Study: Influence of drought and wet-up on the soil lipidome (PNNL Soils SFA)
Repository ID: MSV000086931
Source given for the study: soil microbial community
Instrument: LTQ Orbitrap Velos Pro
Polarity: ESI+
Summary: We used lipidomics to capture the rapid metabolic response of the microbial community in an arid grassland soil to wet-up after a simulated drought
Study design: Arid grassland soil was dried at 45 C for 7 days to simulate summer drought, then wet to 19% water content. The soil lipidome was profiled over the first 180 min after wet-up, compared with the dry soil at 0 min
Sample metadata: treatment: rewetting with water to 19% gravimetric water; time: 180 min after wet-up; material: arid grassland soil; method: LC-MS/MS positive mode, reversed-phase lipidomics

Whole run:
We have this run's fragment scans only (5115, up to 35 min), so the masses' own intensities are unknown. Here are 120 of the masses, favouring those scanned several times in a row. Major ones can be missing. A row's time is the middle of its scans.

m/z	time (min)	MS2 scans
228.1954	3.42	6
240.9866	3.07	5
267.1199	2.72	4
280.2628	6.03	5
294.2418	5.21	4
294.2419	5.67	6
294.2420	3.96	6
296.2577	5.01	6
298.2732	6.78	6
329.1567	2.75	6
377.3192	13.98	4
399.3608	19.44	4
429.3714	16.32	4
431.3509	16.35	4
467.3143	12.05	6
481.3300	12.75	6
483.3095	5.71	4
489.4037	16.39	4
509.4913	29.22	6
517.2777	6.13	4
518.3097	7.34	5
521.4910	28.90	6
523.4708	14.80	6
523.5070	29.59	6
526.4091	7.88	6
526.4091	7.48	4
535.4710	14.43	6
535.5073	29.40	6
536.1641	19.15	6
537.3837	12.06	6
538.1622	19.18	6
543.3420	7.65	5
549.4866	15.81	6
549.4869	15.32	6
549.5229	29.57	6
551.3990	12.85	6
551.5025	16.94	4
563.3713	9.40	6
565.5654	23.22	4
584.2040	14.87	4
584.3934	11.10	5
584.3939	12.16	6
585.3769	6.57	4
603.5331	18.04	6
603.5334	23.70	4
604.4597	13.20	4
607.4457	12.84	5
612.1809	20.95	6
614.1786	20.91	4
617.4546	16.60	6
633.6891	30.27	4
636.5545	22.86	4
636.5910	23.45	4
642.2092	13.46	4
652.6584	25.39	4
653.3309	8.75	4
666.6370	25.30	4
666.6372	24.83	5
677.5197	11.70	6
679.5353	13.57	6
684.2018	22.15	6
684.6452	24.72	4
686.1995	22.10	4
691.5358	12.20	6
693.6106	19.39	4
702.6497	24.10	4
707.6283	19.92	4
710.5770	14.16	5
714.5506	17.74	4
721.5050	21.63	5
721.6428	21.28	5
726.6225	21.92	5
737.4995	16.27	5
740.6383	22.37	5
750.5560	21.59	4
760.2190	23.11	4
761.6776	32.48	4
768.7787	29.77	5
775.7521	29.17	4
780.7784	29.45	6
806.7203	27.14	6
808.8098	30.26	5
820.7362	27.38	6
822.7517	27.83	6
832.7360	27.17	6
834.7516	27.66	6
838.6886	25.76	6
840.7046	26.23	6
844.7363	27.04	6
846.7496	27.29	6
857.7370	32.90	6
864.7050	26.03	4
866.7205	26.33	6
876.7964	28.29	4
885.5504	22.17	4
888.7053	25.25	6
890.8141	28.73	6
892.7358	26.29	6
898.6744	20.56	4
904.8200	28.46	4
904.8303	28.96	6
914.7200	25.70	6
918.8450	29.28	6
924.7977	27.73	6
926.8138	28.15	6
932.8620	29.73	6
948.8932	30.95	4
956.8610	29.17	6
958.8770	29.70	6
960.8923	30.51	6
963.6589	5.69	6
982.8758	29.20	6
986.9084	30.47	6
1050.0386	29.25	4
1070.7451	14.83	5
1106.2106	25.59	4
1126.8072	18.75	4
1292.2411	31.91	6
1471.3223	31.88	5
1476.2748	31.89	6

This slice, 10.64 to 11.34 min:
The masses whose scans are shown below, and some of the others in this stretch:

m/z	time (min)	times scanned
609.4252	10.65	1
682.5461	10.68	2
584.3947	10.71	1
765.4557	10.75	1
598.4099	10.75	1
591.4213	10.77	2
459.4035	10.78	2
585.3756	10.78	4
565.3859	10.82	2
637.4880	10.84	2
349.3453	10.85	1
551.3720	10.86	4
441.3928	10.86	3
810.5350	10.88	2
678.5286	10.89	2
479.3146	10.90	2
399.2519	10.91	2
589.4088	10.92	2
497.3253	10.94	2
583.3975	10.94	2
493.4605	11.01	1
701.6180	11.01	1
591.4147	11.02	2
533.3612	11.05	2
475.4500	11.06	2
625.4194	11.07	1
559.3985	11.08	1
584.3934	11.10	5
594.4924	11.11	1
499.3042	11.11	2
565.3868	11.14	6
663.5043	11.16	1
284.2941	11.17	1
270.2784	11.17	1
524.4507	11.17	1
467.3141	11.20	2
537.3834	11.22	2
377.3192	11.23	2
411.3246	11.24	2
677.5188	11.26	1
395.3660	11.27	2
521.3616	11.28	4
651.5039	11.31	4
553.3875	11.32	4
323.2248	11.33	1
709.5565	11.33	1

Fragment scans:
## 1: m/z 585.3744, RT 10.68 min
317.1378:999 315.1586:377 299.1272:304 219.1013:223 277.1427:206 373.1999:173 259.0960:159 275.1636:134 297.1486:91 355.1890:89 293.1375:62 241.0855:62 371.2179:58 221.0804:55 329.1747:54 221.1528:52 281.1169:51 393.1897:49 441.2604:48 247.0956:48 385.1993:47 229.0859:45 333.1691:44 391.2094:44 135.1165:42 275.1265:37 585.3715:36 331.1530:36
Tentative composition C35H53O7+.
Fragment ions: 135.1165 C10H15+; 219.1013 C13H15O3+; 221.0804 C12H13O4+; 221.1528 C14H21O2+; 229.0859 C14H13O3+; 241.0855 C15H13O3+; 247.0956 C14H15O4+; 259.0960 C15H15O4+; 275.1636 C17H23O3+; 277.1427 C16H21O4+; 281.1169 C18H17O3+; 293.1375 C16H21O5+; 297.1486 C19H21O3+; 299.1272 C18H19O4+; 315.1586 C19H23O4+; 317.1378 C18H21O5+; 329.1747 C20H25O4+; 333.1691 C19H25O5+; 355.1890 C22H27O4+; 373.1999 C22H29O5+; 385.1993 C23H29O5+; 391.2094 C22H31O6+; 393.1897 C21H29O7+; 441.2604 C27H37O5+; 585.3715 C35H53O7+ precursor

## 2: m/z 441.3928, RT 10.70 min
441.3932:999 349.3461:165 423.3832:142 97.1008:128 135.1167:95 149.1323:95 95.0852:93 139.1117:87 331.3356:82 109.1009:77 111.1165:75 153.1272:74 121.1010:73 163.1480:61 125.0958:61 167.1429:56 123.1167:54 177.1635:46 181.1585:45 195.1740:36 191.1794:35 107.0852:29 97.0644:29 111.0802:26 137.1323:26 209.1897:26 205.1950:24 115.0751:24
Tentatively the lipid MG 24:1 (C27H52O4, [M+H]+).
Fragment ions: 95.0852 C7H11+; 97.0644 C6H9O+; 97.1008 C7H13+; 107.0852 C8H11+; 109.1009 C8H13+; 111.0802 C7H11O+; 111.1165 C8H15+; 115.0751 C6H11O2+; 121.1010 C9H13+; 123.1167 C9H15+; 125.0958 C8H13O+; 135.1167 C10H15+; 137.1323 C10H17+; 139.1117 C9H15O+; 149.1323 C11H17+; 153.1272 C10H17O+; 163.1480 C12H19+; 167.1429 C11H19O+; 177.1635 C13H21+; 181.1585 C12H21O+; 191.1794 C14H23+; 195.1740 C13H23O+; 205.1950 C15H25+; 209.1897 C14H25O+; 331.3356 C24H43+; 349.3461 C24H45O+ loss of C3H8O3; 423.3832 C27H51O3+ loss of H2O; 441.3932 C27H53O4+ precursor

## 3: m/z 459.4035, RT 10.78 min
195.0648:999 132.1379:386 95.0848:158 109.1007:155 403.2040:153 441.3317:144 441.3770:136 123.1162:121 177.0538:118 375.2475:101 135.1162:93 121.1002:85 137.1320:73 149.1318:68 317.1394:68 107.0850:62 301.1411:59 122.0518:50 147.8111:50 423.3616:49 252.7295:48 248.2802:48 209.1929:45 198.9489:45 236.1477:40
Tentative composition C27H55O5+. A better scan would help confirm this.

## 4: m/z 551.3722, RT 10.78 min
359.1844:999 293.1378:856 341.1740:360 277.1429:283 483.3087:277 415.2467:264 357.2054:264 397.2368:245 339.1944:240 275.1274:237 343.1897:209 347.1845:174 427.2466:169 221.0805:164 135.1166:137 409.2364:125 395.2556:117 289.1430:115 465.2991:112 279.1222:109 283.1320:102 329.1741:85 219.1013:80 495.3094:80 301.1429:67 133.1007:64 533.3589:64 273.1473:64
Tentative composition C35H51O5+. Likely class: Prenol lipids.
Fragment ions: 133.1007 C10H13+; 135.1166 C10H15+; 219.1013 C13H15O3+; 221.0805 C12H13O4+; 273.1473 C17H21O3+; 275.1274 C16H19O4+; 277.1429 C16H21O4+; 279.1222 C15H19O5+; 283.1320 C18H19O3+; 289.1430 C17H21O4+; 293.1378 C16H21O5+; 301.1429 C18H21O4+; 329.1741 C20H25O4+; 339.1944 C22H27O3+; 341.1740 C21H25O4+; 343.1897 C21H27O4+; 347.1845 C20H27O5+; 357.2054 C22H29O4+; 359.1844 C21H27O5+; 395.2556 C26H35O3+; 397.2368 C25H33O4+; 409.2364 C26H33O4+; 415.2467 C25H35O5+; 427.2466 C26H35O5+; 465.2991 C30H41O4+ loss of C5H10O; 483.3087 C30H43O5+ loss of C5H8; 495.3094 C31H43O5+ loss of C4H8; 533.3589 C35H49O4+ loss of H2O

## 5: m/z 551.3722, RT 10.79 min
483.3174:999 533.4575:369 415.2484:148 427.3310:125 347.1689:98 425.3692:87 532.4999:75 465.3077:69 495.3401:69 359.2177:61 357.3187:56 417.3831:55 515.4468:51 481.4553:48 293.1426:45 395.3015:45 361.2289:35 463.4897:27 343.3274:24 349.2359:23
Tentative composition C35H51O5+. A better scan would help confirm this. Much of the strong signal is not assigned to this ion.

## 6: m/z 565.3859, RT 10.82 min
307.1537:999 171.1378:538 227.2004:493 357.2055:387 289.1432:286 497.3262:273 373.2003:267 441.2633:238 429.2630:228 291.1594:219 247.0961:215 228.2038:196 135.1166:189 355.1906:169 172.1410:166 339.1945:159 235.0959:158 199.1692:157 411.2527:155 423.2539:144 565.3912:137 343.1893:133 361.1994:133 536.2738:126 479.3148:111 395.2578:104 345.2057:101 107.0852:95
Tentative composition C36H53O5+.
Fragment ions: 107.0852 C8H11+; 135.1166 C10H15+; 171.1378 C10H19O2+; 199.1692 C12H23O2+; 227.2004 C14H27O2+; 235.0959 C13H15O4+; 247.0961 C14H15O4+; 289.1432 C17H21O4+; 291.1594 C17H23O4+; 307.1537 C17H23O5+; 339.1945 C22H27O3+; 343.1893 C21H27O4+; 345.2057 C21H29O4+; 355.1906 C22H27O4+; 357.2055 C22H29O4+; 361.1994 C21H29O5+; 373.2003 C22H29O5+; 395.2578 C26H35O3+; 411.2527 C26H35O4+; 429.2630 C26H37O5+; 441.2633 C27H37O5+; 479.3148 C31H43O4+ loss of C5H10O; 497.3262 C31H45O5+ loss of C5H8; 565.3912 C36H53O5+ precursor

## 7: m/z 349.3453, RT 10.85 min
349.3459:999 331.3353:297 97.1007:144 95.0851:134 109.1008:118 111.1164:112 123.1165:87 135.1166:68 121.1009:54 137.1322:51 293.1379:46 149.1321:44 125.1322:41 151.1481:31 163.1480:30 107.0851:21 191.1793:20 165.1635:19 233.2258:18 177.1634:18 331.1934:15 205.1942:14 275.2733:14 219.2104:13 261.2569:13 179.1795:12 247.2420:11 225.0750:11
Ion formula C24H45O+; adduct and structure open.
Fragment ions: 95.0851 C7H11+; 97.1007 C7H13+; 107.0851 C8H11+; 109.1008 C8H13+; 111.1164 C8H15+; 121.1009 C9H13+; 123.1165 C9H15+; 125.1322 C9H17+; 135.1166 C10H15+; 137.1322 C10H17+; 149.1321 C11H17+; 151.1481 C11H19+; 163.1480 C12H19+; 165.1635 C12H21+; 177.1634 C13H21+; 179.1795 C13H23+; 191.1793 C14H23+; 205.1942 C15H25+; 219.2104 C16H27+; 233.2258 C17H29+; 261.2569 C19H33+ loss of C5H12O; 275.2733 C20H35+ loss of C4H10O; 331.3353 C24H43+ loss of H2O; 349.3459 C24H45O+ precursor

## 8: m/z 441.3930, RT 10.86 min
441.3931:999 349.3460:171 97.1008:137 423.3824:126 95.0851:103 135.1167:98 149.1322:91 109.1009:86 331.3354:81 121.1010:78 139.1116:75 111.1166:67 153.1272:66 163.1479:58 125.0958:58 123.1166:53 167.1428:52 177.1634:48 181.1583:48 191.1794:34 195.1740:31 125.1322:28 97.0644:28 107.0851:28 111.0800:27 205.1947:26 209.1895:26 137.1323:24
Tentatively the lipid MG 24:1 (C27H52O4, [M+H]+).
Fragment ions: 95.0851 C7H11+; 97.0644 C6H9O+; 97.1008 C7H13+; 107.0851 C8H11+; 109.1009 C8H13+; 111.0800 C7H11O+; 111.1166 C8H15+; 121.1010 C9H13+; 123.1166 C9H15+; 125.0958 C8H13O+; 125.1322 C9H17+; 135.1167 C10H15+; 137.1323 C10H17+; 139.1116 C9H15O+; 149.1322 C11H17+; 153.1272 C10H17O+; 163.1479 C12H19+; 167.1428 C11H19O+; 177.1634 C13H21+; 181.1583 C12H21O+; 191.1794 C14H23+; 195.1740 C13H23O+; 205.1947 C15H25+; 209.1895 C14H25O+; 331.3354 C24H43+; 349.3460 C24H45O+ loss of C3H8O3; 423.3824 C27H51O3+ loss of H2O; 441.3931 C27H53O4+ precursor

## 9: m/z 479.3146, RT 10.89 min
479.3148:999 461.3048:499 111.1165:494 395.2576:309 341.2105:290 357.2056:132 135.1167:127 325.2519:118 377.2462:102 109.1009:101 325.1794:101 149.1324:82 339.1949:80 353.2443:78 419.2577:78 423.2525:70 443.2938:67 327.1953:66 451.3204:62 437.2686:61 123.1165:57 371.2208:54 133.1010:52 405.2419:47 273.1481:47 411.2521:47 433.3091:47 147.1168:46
Tentative composition C31H43O4+.
Fragment ions: 109.1009 C8H13+; 111.1165 C8H15+; 123.1165 C9H15+; 133.1010 C10H13+; 135.1167 C10H15+; 147.1168 C11H15+; 149.1324 C11H17+; 273.1481 C17H21O3+; 325.1794 C21H25O3+; 325.2519 C23H33O+; 327.1953 C21H27O3+; 339.1949 C22H27O3+; 341.2105 C22H29O3+; 357.2056 C22H29O4+; 371.2208 C23H31O4+; 377.2462 C26H33O2+; 395.2576 C26H35O3+ loss of C5H8O; 405.2419 C27H33O3+ loss of C4H10O; 411.2521 C26H35O4+ loss of C5H8; 419.2577 C28H35O3+ loss of C3H8O; 423.2525 C27H35O4+ loss of C4H8; 433.3091 C30H41O2+ loss of CH2O2; 437.2686 C28H37O4+ loss of C3H6; 443.2938 C31H39O2+ loss of 2 H2O; 451.3204 C30H43O3+ loss of CO; 461.3048 C31H41O3+ loss of H2O; 479.3148 C31H43O4+ precursor

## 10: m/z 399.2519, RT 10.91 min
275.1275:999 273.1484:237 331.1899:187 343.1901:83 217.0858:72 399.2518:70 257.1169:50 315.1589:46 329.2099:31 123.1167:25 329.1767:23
Ion formula C25H35O4+; adduct and structure open.
Fragment ions: 217.0858 C13H13O3+; 257.1169 C16H17O3+; 273.1484 C17H21O3+; 275.1275 C16H19O4+; 315.1589 C19H23O4+ loss of C6H12; 331.1899 C20H27O4+ loss of C5H8; 343.1901 C21H27O4+ loss of C4H8; 399.2518 C25H35O4+ precursor

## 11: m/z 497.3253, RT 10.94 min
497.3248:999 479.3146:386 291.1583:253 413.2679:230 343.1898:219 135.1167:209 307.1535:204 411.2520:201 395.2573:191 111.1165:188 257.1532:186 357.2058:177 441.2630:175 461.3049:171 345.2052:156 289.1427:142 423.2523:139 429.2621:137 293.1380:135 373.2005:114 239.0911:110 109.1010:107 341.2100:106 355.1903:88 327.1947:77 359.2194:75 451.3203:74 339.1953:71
Tentative composition C31H45O5+.
Fragment ions: 109.1010 C8H13+; 111.1165 C8H15+; 135.1167 C10H15+; 239.0911 C12H15O5+; 257.1532 C17H21O2+; 289.1427 C17H21O4+; 291.1583 C17H23O4+; 293.1380 C16H21O5+; 307.1535 C17H23O5+; 327.1947 C21H27O3+; 339.1953 C22H27O3+; 341.2100 C22H29O3+; 343.1898 C21H27O4+; 345.2052 C21H29O4+; 355.1903 C22H27O4+; 357.2058 C22H29O4+; 359.2194 C22H31O4+; 373.2005 C22H29O5+; 395.2573 C26H35O3+; 411.2520 C26H35O4+ loss of C5H10O; 413.2679 C26H37O4+ loss of C5H8O; 423.2523 C27H35O4+ loss of C4H10O; 429.2621 C26H37O5+ loss of C5H8; 441.2630 C27H37O5+ loss of C4H8; 451.3203 C30H43O3+ loss of CH2O2; 461.3049 C31H41O3+ loss of 2 H2O; 479.3146 C31H43O4+ loss of H2O; 497.3248 C31H45O5+ precursor

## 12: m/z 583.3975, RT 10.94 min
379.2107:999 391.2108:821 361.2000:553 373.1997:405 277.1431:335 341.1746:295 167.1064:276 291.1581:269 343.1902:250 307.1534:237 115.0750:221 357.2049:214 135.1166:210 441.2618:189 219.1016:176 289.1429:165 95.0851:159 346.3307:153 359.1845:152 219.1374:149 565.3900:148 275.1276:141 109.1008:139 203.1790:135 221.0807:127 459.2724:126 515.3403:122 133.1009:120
Ion formula C36H55O6+; adduct and structure open.
Fragment ions: 95.0851 C7H11+; 109.1008 C8H13+; 115.0750 C6H11O2+; 133.1009 C10H13+; 135.1166 C10H15+; 167.1064 C10H15O2+; 203.1790 C15H23+; 219.1016 C13H15O3+; 219.1374 C14H19O2+; 221.0807 C12H13O4+; 275.1276 C16H19O4+; 277.1431 C16H21O4+; 289.1429 C17H21O4+; 291.1581 C17H23O4+; 307.1534 C17H23O5+; 341.1746 C21H25O4+; 343.1902 C21H27O4+; 357.2049 C22H29O4+; 359.1845 C21H27O5+; 361.2000 C21H29O5+; 373.1997 C22H29O5+; 379.2107 C21H31O6+; 391.2108 C22H31O6+; 441.2618 C27H37O5+; 459.2724 C27H39O6+

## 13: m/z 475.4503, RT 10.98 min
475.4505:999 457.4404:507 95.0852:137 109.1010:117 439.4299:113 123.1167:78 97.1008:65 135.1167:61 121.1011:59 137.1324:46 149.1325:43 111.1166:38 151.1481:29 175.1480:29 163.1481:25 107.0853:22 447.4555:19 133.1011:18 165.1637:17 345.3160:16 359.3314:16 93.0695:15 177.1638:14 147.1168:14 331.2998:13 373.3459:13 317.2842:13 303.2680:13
Ion formula C32H59O2+; adduct and structure open. Likely class: Fatty Acyls.
Fragment ions: 95.0852 C7H11+; 97.1008 C7H13+; 107.0853 C8H11+; 109.1010 C8H13+; 111.1166 C8H15+; 121.1011 C9H13+; 123.1167 C9H15+; 135.1167 C10H15+; 137.1324 C10H17+; 149.1325 C11H17+; 151.1481 C11H19+; 163.1481 C12H19+; 175.1480 C13H19+; 439.4299 C32H55+ loss of 2 H2O; 457.4404 C32H57O+ loss of H2O; 475.4505 C32H59O2+ precursor

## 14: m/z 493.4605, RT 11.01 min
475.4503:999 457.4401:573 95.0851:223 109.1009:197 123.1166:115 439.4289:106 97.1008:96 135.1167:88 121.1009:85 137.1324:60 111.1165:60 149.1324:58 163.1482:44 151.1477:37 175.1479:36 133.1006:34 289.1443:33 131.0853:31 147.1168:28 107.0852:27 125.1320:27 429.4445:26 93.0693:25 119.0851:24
Tentatively the lipid FA 32:2;O (C32H60O3, [M+H]+).
Fragment ions: 95.0851 C7H11+; 97.1008 C7H13+; 109.1009 C8H13+; 111.1165 C8H15+; 121.1009 C9H13+; 123.1166 C9H15+; 135.1167 C10H15+; 137.1324 C10H17+; 149.1324 C11H17+; 163.1482 C12H19+; 439.4289 C32H55+ loss of 3 H2O; 457.4401 C32H57O+ loss of 2 H2O; 475.4503 C32H59O2+ loss of H2O

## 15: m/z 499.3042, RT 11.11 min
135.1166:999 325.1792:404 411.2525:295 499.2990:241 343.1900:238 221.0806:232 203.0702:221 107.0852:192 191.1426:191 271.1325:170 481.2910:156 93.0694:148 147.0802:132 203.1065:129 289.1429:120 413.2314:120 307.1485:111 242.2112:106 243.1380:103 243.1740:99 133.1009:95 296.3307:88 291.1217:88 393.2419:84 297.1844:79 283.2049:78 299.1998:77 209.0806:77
Ion formula C30H43O6+; adduct and structure open.
Fragment ions: 93.0694 C7H9+; 107.0852 C8H11+; 133.1009 C10H13+; 135.1166 C10H15+; 147.0802 C10H11O+; 191.1426 C13H19O+; 203.0702 C12H11O3+; 203.1065 C13H15O2+; 209.0806 C11H13O4+; 221.0806 C12H13O4+; 243.1380 C16H19O2+; 243.1740 C17H23O+; 271.1325 C17H19O3+; 283.2049 C20H27O+; 289.1429 C17H21O4+; 291.1217 C16H19O5+; 297.1844 C20H25O2+; 299.1998 C20H27O2+; 325.1792 C21H25O3+; 343.1900 C21H27O4+; 393.2419 C26H33O3+; 411.2525 C26H35O4+ loss of C4H8O2; 413.2314 C25H33O5+ loss of C5H10O; 499.2990 C30H43O6+ precursor

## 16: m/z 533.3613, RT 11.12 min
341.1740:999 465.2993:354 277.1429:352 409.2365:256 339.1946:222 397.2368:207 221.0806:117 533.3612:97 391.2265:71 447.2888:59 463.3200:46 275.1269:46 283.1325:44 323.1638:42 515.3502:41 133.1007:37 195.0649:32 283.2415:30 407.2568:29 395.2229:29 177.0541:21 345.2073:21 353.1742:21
Tentative composition C35H49O4+.
Fragment ions: 221.0806 C12H13O4+; 275.1269 C16H19O4+; 277.1429 C16H21O4+; 283.1325 C18H19O3+; 323.1638 C21H23O3+; 339.1946 C22H27O3+; 341.1740 C21H25O4+; 391.2265 C26H31O3+; 397.2368 C25H33O4+; 409.2365 C26H33O4+; 447.2888 C30H39O3+ loss of C5H10O; 463.3200 C31H43O3+ loss of C4H6O; 465.2993 C30H41O4+ loss of C5H8; 515.3502 C35H47O3+ loss of H2O; 533.3612 C35H49O4+ precursor

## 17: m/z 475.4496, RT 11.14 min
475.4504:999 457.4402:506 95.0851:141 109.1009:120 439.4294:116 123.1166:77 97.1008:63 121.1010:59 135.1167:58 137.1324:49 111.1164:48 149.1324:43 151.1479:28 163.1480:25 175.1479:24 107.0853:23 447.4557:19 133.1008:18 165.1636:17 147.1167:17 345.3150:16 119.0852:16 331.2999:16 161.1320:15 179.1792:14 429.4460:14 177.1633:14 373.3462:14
Appears at about the same time as scan 14, and the two masses fit one molecule, C32H60O3, as [M+H]+ there and [M+H-H2O]+ here. The ion is then C32H59O2+.
Fragment ions: 95.0851 C7H11+; 97.1008 C7H13+; 107.0853 C8H11+; 109.1009 C8H13+; 111.1164 C8H15+; 121.1010 C9H13+; 123.1166 C9H15+; 135.1167 C10H15+; 137.1324 C10H17+; 149.1324 C11H17+; 151.1479 C11H19+; 163.1480 C12H19+; 175.1479 C13H19+; 439.4294 C32H55+ loss of 2 H2O; 457.4402 C32H57O+ loss of H2O; 475.4504 C32H59O2+ precursor

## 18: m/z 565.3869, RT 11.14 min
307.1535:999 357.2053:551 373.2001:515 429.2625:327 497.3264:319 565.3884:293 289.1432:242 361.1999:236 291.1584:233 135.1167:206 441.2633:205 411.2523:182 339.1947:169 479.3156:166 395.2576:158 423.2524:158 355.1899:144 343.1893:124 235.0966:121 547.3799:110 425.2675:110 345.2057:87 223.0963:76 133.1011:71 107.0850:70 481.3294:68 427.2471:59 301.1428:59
Ion formula C36H53O5+; adduct and structure open. Likely class: Prenol lipids.
Fragment ions: 107.0850 C8H11+; 133.1011 C10H13+; 135.1167 C10H15+; 223.0963 C12H15O4+; 235.0966 C13H15O4+; 289.1432 C17H21O4+; 291.1584 C17H23O4+; 301.1428 C18H21O4+; 307.1535 C17H23O5+; 339.1947 C22H27O3+; 343.1893 C21H27O4+; 345.2057 C21H29O4+; 355.1899 C22H27O4+; 357.2053 C22H29O4+; 361.1999 C21H29O5+; 373.2001 C22H29O5+; 395.2576 C26H35O3+; 411.2523 C26H35O4+; 423.2524 C27H35O4+; 425.2675 C27H37O4+; 427.2471 C26H35O5+; 429.2625 C26H37O5+; 441.2633 C27H37O5+; 479.3156 C31H43O4+ loss of C5H10O; 481.3294 C31H45O4+ loss of C5H8O; 497.3264 C31H45O5+ loss of C5H8; 565.3884 C36H53O5+ precursor

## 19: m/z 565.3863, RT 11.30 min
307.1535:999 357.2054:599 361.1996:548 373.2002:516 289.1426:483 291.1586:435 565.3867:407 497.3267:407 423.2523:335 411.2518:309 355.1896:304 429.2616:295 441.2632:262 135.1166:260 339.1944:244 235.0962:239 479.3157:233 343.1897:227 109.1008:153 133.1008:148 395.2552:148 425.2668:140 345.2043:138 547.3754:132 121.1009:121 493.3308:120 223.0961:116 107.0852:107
Ion formula C36H53O5+; adduct and structure open. Likely class: Prenol lipids.
Fragment ions: 107.0852 C8H11+; 109.1008 C8H13+; 121.1009 C9H13+; 133.1008 C10H13+; 135.1166 C10H15+; 223.0961 C12H15O4+; 235.0962 C13H15O4+; 289.1426 C17H21O4+; 291.1586 C17H23O4+; 307.1535 C17H23O5+; 339.1944 C22H27O3+; 343.1897 C21H27O4+; 345.2043 C21H29O4+; 355.1896 C22H27O4+; 357.2054 C22H29O4+; 361.1996 C21H29O5+; 373.2002 C22H29O5+; 395.2552 C26H35O3+; 411.2518 C26H35O4+; 423.2523 C27H35O4+; 425.2668 C27H37O4+; 429.2616 C26H37O5+; 441.2632 C27H37O5+; 479.3157 C31H43O4+ loss of C5H10O; 493.3308 C32H45O4+ loss of C4H8O; 497.3267 C31H45O5+ loss of C5H8; 547.3754 C36H51O4+ loss of H2O; 565.3867 C36H53O5+ precursor

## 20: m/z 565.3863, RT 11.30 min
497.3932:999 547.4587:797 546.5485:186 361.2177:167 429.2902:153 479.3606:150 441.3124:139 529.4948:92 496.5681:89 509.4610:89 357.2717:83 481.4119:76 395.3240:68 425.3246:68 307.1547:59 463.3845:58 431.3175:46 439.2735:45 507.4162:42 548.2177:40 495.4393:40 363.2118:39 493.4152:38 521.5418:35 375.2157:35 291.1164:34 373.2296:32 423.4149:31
Ion formula C36H53O5+; adduct and structure open. A better scan would help confirm this. Much of the strong signal is not assigned to this ion.

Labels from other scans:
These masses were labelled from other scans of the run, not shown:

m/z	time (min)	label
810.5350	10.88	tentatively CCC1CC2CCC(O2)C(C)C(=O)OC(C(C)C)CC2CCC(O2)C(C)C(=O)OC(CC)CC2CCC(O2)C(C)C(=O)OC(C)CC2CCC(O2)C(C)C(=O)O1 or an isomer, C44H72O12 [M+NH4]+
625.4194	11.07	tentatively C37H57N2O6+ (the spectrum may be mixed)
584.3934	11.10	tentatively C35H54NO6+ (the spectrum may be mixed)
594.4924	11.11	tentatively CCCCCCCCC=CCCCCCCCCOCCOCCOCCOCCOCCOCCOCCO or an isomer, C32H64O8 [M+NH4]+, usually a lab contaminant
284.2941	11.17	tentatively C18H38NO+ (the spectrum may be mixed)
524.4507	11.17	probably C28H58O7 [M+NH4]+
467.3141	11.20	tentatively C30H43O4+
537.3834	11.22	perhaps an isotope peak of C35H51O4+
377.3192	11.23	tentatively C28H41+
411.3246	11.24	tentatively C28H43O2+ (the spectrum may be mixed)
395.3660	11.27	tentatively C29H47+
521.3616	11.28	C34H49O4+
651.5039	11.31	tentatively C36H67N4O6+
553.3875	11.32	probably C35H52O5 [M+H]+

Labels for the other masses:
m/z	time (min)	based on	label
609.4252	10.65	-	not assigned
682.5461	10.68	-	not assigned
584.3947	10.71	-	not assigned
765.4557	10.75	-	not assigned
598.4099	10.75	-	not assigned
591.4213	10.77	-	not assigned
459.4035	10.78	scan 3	tentatively C27H55O5+
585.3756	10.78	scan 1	tentatively C35H53O7+
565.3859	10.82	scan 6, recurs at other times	tentatively C36H53O5+ (perhaps background, or a peak's tail)
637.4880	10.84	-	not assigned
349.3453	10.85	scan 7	C24H45O+
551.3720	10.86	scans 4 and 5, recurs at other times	tentatively C35H51O5+ (perhaps background, or a peak's tail)
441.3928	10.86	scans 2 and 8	tentatively MG 24:1, C27H52O4 [M+H]+
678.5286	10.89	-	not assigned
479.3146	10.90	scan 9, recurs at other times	tentatively C31H43O4+ (perhaps background, or a peak's tail)
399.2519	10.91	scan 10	C25H35O4+
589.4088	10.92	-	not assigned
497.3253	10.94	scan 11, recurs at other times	tentatively C31H45O5+ (perhaps background, or a peak's tail)
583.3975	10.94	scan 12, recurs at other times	C36H55O6+ (perhaps background, or a peak's tail)
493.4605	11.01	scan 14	tentatively FA 32:2;O, C32H60O3 [M+H]+
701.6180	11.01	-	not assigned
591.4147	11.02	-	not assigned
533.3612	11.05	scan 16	tentatively C35H49O4+
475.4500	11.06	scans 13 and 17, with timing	probably [M+H-H2O]+ of the molecule that gives 493.4605 (tentatively FA 32:2;O)
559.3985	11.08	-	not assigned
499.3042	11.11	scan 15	C30H43O6+
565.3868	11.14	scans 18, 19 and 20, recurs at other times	C36H53O5+ (perhaps background, or a peak's tail)
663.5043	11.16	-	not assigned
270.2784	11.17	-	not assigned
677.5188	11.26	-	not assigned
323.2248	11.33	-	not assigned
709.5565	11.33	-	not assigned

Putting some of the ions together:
- At 11.01 min, 2 masses probably come from one molecule, tentatively FA 32:2;O (C32H60O3): 493.4605 [M+H]+ and 475.4500 [M+H-H2O]+.